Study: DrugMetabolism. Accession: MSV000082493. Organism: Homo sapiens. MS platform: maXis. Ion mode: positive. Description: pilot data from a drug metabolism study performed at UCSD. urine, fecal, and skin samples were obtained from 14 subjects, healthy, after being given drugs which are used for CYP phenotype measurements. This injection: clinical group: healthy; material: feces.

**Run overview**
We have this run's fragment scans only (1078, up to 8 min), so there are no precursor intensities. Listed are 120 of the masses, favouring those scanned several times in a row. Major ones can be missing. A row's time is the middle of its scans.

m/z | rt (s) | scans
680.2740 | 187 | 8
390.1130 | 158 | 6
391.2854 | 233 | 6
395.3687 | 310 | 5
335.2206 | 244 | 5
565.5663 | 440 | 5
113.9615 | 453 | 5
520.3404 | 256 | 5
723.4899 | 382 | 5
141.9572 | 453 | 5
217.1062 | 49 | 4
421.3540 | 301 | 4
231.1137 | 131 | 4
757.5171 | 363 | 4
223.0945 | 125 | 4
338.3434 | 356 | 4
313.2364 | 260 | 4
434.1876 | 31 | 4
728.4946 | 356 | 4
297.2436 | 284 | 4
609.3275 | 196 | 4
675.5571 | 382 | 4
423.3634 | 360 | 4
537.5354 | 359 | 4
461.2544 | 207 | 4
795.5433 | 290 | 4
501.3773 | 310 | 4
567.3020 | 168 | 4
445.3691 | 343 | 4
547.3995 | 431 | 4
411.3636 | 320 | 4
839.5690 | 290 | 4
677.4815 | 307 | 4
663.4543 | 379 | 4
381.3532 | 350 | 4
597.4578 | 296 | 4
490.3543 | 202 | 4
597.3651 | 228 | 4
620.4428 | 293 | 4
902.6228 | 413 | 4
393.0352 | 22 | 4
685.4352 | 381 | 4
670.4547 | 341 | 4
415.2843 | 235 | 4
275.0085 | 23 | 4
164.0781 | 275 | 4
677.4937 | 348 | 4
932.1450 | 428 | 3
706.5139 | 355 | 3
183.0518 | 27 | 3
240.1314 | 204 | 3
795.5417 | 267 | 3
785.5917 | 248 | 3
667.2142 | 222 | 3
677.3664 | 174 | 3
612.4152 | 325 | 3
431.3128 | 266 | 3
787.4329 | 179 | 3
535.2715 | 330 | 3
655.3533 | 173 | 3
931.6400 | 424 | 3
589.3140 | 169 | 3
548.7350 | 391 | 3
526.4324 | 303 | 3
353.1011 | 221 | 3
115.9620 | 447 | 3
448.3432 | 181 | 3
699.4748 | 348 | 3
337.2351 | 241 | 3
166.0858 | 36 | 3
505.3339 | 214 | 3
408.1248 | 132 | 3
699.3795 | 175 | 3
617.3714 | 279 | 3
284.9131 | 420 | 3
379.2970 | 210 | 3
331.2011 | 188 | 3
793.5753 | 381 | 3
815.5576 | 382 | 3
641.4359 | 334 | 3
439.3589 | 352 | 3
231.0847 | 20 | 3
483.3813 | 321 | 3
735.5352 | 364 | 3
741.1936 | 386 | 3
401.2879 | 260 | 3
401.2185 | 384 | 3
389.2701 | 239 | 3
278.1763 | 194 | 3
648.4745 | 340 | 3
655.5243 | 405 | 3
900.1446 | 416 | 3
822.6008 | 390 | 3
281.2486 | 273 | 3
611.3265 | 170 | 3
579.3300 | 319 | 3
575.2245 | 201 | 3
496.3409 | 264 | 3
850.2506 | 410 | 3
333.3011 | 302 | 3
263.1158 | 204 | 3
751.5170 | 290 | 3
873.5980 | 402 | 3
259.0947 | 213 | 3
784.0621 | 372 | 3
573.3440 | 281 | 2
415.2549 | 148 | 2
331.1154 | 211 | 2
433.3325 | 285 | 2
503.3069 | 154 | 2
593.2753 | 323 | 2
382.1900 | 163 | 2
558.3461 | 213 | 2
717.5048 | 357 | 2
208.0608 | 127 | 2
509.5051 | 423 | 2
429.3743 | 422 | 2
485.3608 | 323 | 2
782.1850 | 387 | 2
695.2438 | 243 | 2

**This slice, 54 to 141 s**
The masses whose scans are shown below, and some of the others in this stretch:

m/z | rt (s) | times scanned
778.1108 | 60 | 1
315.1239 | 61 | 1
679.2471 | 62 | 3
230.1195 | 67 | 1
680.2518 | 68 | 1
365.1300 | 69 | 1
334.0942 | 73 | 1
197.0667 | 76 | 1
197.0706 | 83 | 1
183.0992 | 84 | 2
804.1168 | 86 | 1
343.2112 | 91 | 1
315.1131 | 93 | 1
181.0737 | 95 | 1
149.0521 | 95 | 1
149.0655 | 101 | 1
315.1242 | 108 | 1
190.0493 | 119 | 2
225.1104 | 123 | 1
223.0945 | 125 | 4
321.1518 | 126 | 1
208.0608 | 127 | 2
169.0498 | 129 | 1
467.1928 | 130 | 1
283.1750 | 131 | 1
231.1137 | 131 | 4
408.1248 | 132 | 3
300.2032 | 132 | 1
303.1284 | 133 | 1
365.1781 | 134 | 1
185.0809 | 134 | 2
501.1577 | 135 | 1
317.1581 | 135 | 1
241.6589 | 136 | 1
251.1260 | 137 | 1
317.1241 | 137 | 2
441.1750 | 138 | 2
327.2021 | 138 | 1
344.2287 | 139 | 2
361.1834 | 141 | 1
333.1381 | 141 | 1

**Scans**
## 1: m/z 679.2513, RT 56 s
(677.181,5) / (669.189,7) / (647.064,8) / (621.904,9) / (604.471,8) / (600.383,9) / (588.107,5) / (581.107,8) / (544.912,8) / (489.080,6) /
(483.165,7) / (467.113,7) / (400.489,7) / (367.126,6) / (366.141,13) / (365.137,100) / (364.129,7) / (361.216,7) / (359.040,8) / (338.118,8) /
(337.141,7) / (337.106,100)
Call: Candidate ion formulas, none certain: C40H39O10+, score 0.17.

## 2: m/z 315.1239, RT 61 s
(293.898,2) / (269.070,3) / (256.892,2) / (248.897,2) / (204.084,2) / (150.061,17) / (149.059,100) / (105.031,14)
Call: Likely Diethylene glycol dibenzoate, O=C(OCCOCCOC(=O)c1ccccc1)c1ccccc1 (C18H18O5, [M+H]+). A better scan would help confirm this. Confidence 0.86.
Peak formulas, by exact mass:
149.059 C9H9O2+ (piece *CCOC(=O)c1ccccc1)
Possible structures for C18H18O5 [M+H]+ (probability):
86% Diethylene glycol dibenzoate, O=C(OCCOCCOC(=O)c1ccccc1)c1ccccc1
14% something else

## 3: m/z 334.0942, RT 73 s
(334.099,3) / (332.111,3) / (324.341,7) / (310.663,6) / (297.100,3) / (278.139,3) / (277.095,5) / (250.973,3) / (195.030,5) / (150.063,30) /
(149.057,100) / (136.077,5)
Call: Candidate ion formulas, none certain: C11H21NNaO7S+, score 0.12.

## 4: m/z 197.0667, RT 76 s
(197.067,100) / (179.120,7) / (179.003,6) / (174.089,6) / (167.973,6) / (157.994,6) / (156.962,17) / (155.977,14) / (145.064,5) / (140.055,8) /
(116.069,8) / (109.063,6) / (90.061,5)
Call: Composition C7H9N4O3+; not identified further. A better scan would help confirm this.

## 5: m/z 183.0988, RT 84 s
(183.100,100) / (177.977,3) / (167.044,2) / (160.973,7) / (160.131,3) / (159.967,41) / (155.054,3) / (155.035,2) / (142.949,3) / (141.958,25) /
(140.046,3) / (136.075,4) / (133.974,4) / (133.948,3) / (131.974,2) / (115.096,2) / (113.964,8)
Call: Likely inorganic or metal-containing ion. Confidence 0.80.

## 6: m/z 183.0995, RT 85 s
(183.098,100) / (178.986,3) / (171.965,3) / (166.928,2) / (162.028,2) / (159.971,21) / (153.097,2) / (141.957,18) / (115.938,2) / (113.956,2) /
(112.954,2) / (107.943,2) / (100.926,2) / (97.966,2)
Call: Likely inorganic or metal-containing ion. Confidence 0.80.

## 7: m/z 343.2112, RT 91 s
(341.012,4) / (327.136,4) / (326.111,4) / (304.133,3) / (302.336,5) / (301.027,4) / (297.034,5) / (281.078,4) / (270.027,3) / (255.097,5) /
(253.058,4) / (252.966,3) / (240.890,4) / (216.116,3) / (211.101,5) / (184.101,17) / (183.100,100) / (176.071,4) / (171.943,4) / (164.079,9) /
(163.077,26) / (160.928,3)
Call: Composition C16H32NaO6+; not identified further. A better scan would help confirm this. Confidence 0.91.

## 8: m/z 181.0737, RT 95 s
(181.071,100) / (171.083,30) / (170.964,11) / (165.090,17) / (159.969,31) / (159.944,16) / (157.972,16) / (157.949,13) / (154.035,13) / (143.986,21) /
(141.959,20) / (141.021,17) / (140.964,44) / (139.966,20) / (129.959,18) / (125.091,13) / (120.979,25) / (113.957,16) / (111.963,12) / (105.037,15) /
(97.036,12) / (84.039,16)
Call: Composition C7H9N4O2+; not identified further. A better scan would help confirm this. Much of the strong signal is not assigned to this ion.

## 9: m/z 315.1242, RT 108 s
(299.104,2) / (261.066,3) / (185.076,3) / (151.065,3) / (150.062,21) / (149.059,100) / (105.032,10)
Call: Likely Diethylene glycol dibenzoate, O=C(OCCOCCOC(=O)c1ccccc1)c1ccccc1 (C18H18O5, [M+H]+). Confidence 0.87.
Peak formulas, by exact mass:
149.059 C9H9O2+ (piece *CCOC(=O)c1ccccc1)
105.032 C7H5O+ benzoyl
Possible structures for C18H18O5 [M+H]+ (probability):
87% Diethylene glycol dibenzoate, O=C(OCCOCCOC(=O)c1ccccc1)c1ccccc1
13% something else

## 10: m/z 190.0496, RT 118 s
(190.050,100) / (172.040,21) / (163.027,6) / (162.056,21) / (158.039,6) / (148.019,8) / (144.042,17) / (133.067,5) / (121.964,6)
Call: Composition C10H8NO3+; not identified further. A better scan would help confirm this.

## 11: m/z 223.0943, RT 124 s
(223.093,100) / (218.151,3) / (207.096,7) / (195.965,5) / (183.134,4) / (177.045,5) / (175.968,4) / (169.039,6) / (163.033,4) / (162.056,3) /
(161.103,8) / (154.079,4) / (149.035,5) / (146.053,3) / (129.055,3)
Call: Composition C10H16NaO4+; not identified further. A better scan would help confirm this.

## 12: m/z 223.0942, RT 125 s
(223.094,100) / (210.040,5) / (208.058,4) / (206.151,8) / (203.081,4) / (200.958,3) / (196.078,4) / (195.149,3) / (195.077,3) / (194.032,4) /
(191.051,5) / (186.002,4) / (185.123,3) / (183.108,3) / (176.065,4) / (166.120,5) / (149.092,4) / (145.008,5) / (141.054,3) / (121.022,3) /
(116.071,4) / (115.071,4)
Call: Tentative composition C10H16NaO4+. A better scan would help confirm this.

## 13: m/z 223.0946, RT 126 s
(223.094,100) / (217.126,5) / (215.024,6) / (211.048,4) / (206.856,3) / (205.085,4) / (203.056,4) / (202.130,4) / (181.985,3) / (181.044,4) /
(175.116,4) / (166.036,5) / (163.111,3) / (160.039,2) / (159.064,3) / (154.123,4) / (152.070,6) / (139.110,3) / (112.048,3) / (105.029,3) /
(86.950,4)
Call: Tentative composition C10H16NaO4+. A better scan would help confirm this.

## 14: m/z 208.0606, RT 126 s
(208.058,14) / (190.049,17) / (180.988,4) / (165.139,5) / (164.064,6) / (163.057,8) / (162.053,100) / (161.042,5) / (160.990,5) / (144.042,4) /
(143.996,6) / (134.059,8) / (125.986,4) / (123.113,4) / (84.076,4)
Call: Likely formula C10H9NO4 ([M+H]+, ion C10H10NO4+). A better scan would help confirm this. Confidence 0.92.
Peak formulas, by exact mass:
208.058 precursor
190.049 C10H8NO3+ (H2O lost)
162.053 C9H8NO2+ (CH2O2 lost)
134.059 C8H8NO+ (C2H2O3 lost)

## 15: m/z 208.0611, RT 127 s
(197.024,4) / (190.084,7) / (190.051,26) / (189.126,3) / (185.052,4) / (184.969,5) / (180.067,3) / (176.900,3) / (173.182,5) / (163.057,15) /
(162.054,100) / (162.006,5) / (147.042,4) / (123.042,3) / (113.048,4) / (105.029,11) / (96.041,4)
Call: Likely formula C10H9NO4 ([M+H]+, ion C10H10NO4+). A better scan would help confirm this. Confidence 0.92.
Peak formulas, by exact mass:
190.051 C10H8NO3+ (H2O lost)
162.054 C9H8NO2+ (CH2O2 lost)
147.042 C9H7O2+ (CH3NO2 lost)

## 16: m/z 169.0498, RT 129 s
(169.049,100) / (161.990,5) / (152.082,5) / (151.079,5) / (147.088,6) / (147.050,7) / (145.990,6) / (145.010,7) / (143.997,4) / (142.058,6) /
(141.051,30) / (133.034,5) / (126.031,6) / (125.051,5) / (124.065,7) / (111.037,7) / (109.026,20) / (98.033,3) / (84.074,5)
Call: Likely formula C8H8O4 ([M+H]+, ion C8H9O4+).

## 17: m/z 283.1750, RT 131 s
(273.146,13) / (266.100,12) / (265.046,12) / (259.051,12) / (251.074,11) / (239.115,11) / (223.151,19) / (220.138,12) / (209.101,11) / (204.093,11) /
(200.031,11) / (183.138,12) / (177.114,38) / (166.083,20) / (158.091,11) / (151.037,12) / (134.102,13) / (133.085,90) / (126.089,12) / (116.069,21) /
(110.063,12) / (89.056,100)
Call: Composition C12H27O7+; not identified further.

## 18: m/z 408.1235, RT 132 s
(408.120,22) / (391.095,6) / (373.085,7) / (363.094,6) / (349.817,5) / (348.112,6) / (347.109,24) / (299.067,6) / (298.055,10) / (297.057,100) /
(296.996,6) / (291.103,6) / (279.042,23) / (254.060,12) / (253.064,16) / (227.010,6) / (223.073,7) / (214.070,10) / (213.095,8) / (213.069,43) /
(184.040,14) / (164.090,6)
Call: Tentative composition C18H22N3O6S+. This ion alone may not settle the call. Confidence 0.67.
Peak formulas, by exact mass:
408.120 precursor
391.095 C18H19N2O6S+ (NH3 lost)
373.085 C18H17N2O5S+ (H2O + NH3 lost)
298.055 C16H12NO3S+
297.057 C17H13O3S+
164.090 C6H14NO4+

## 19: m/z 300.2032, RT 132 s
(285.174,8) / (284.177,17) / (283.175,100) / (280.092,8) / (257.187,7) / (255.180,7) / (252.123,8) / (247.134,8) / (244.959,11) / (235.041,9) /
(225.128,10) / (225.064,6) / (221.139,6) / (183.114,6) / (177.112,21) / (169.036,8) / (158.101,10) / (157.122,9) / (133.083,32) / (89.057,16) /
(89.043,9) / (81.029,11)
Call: Tentative composition C12H30NO7+. This ion alone may not settle the call.

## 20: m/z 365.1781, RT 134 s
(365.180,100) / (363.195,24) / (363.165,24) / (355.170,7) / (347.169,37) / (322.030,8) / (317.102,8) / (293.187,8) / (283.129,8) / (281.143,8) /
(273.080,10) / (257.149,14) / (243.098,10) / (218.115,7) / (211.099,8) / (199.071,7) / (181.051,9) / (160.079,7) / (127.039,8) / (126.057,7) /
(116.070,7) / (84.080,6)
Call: Neutral losses: H2O to 347.169. Small ions: 116.070 C5H10NO2+, 84.080 C5H10N+.

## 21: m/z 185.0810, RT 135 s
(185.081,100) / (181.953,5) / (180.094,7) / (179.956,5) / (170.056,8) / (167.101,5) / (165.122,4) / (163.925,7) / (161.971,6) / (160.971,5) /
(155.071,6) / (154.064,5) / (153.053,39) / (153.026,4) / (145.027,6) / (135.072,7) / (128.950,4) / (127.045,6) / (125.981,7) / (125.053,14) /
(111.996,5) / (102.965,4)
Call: Composition C9H13O4+; not identified further. A better scan would help confirm this.

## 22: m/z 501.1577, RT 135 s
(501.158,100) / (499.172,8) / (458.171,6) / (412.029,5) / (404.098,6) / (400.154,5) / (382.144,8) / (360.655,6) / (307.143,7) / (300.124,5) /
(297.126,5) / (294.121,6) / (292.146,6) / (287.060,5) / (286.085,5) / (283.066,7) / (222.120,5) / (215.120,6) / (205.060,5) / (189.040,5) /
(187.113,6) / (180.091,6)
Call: Tentative composition C20H30NaO13+. A better scan would help confirm this. Confidence 0.75.
Peak formulas, by exact mass:
501.158 precursor
287.060 C8H15O11+
283.066 C9H15O10+
189.040 C7H9O6+
187.113 C13H15O+

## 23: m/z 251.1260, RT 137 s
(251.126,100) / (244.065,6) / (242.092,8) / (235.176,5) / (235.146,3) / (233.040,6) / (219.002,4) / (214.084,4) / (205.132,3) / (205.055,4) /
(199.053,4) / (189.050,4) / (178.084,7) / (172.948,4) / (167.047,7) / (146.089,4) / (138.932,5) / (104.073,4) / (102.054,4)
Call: Tentative composition C14H19O4+. May be an in-source fragment.

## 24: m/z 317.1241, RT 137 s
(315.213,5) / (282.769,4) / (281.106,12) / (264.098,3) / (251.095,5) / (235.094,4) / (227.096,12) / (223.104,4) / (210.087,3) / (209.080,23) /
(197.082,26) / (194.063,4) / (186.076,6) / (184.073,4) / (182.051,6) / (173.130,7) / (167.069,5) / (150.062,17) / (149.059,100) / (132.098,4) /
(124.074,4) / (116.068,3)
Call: Likely formula C14H20O8 ([M+H]+, ion C14H21O8+). Confidence 0.77.
Peak formulas, by exact mass:
209.080 C11H13O4+
197.082 C10H13O4+
167.069 C9H11O3+
149.059 C9H9O2+

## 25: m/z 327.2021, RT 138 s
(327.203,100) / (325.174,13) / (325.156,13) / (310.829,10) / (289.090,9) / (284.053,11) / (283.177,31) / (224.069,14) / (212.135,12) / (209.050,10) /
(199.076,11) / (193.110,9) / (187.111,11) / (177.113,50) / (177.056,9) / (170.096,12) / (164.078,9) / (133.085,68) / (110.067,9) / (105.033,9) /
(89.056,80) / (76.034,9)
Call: Tentative composition C14H31O8+.

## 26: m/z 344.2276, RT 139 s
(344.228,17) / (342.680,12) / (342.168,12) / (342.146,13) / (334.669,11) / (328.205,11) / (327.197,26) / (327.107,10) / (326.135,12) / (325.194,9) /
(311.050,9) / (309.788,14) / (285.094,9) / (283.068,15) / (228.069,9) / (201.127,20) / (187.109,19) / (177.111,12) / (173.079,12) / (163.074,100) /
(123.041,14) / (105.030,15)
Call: Composition C14H34NO8+; not identified further. A better scan would help confirm this.

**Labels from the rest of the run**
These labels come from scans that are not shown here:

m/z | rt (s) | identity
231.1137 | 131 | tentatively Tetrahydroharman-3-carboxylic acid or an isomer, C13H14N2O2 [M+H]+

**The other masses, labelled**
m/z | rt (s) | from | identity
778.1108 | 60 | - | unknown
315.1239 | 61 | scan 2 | likely Diethylene glycol dibenzoate, C18H18O5 [M+H]+, usually a lab contaminant
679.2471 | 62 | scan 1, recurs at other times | unknown (perhaps background, or a peak's tail)
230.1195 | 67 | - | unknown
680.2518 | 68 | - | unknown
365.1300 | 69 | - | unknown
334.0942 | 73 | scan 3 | unknown
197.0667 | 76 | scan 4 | probably C7H9N4O3+
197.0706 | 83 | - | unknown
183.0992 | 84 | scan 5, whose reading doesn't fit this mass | unknown
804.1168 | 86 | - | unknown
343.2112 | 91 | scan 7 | probably C16H32NaO6+
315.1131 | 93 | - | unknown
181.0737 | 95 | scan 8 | probably C7H9N4O2+ (the spectrum may be mixed)
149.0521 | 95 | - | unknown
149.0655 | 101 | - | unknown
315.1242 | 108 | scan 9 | likely Diethylene glycol dibenzoate, C18H18O5 [M+H]+, usually a lab contaminant
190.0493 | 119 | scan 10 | probably C10H8NO3+
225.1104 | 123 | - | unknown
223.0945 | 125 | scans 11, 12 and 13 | probably C10H16NaO4+
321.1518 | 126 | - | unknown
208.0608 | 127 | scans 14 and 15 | probably C10H9NO4 [M+H]+
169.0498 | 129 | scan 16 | probably C8H8O4 [M+H]+
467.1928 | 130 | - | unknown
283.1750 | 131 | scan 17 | probably C12H27O7+, in a PEG-type series, so probably a contaminant
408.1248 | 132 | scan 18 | tentatively C18H22N3O6S+
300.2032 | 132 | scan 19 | tentatively C12H30NO7+
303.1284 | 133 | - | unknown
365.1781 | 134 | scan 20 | unknown
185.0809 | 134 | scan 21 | probably C9H13O4+
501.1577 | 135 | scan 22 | tentatively C20H30NaO13+
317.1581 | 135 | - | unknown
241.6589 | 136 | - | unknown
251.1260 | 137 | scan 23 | tentatively C14H19O4+
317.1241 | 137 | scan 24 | probably C14H20O8 [M+H]+
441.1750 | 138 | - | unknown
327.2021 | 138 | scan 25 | tentatively C14H31O8+, in a PEG-type series, so probably a contaminant
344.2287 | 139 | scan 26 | probably C14H34NO8+
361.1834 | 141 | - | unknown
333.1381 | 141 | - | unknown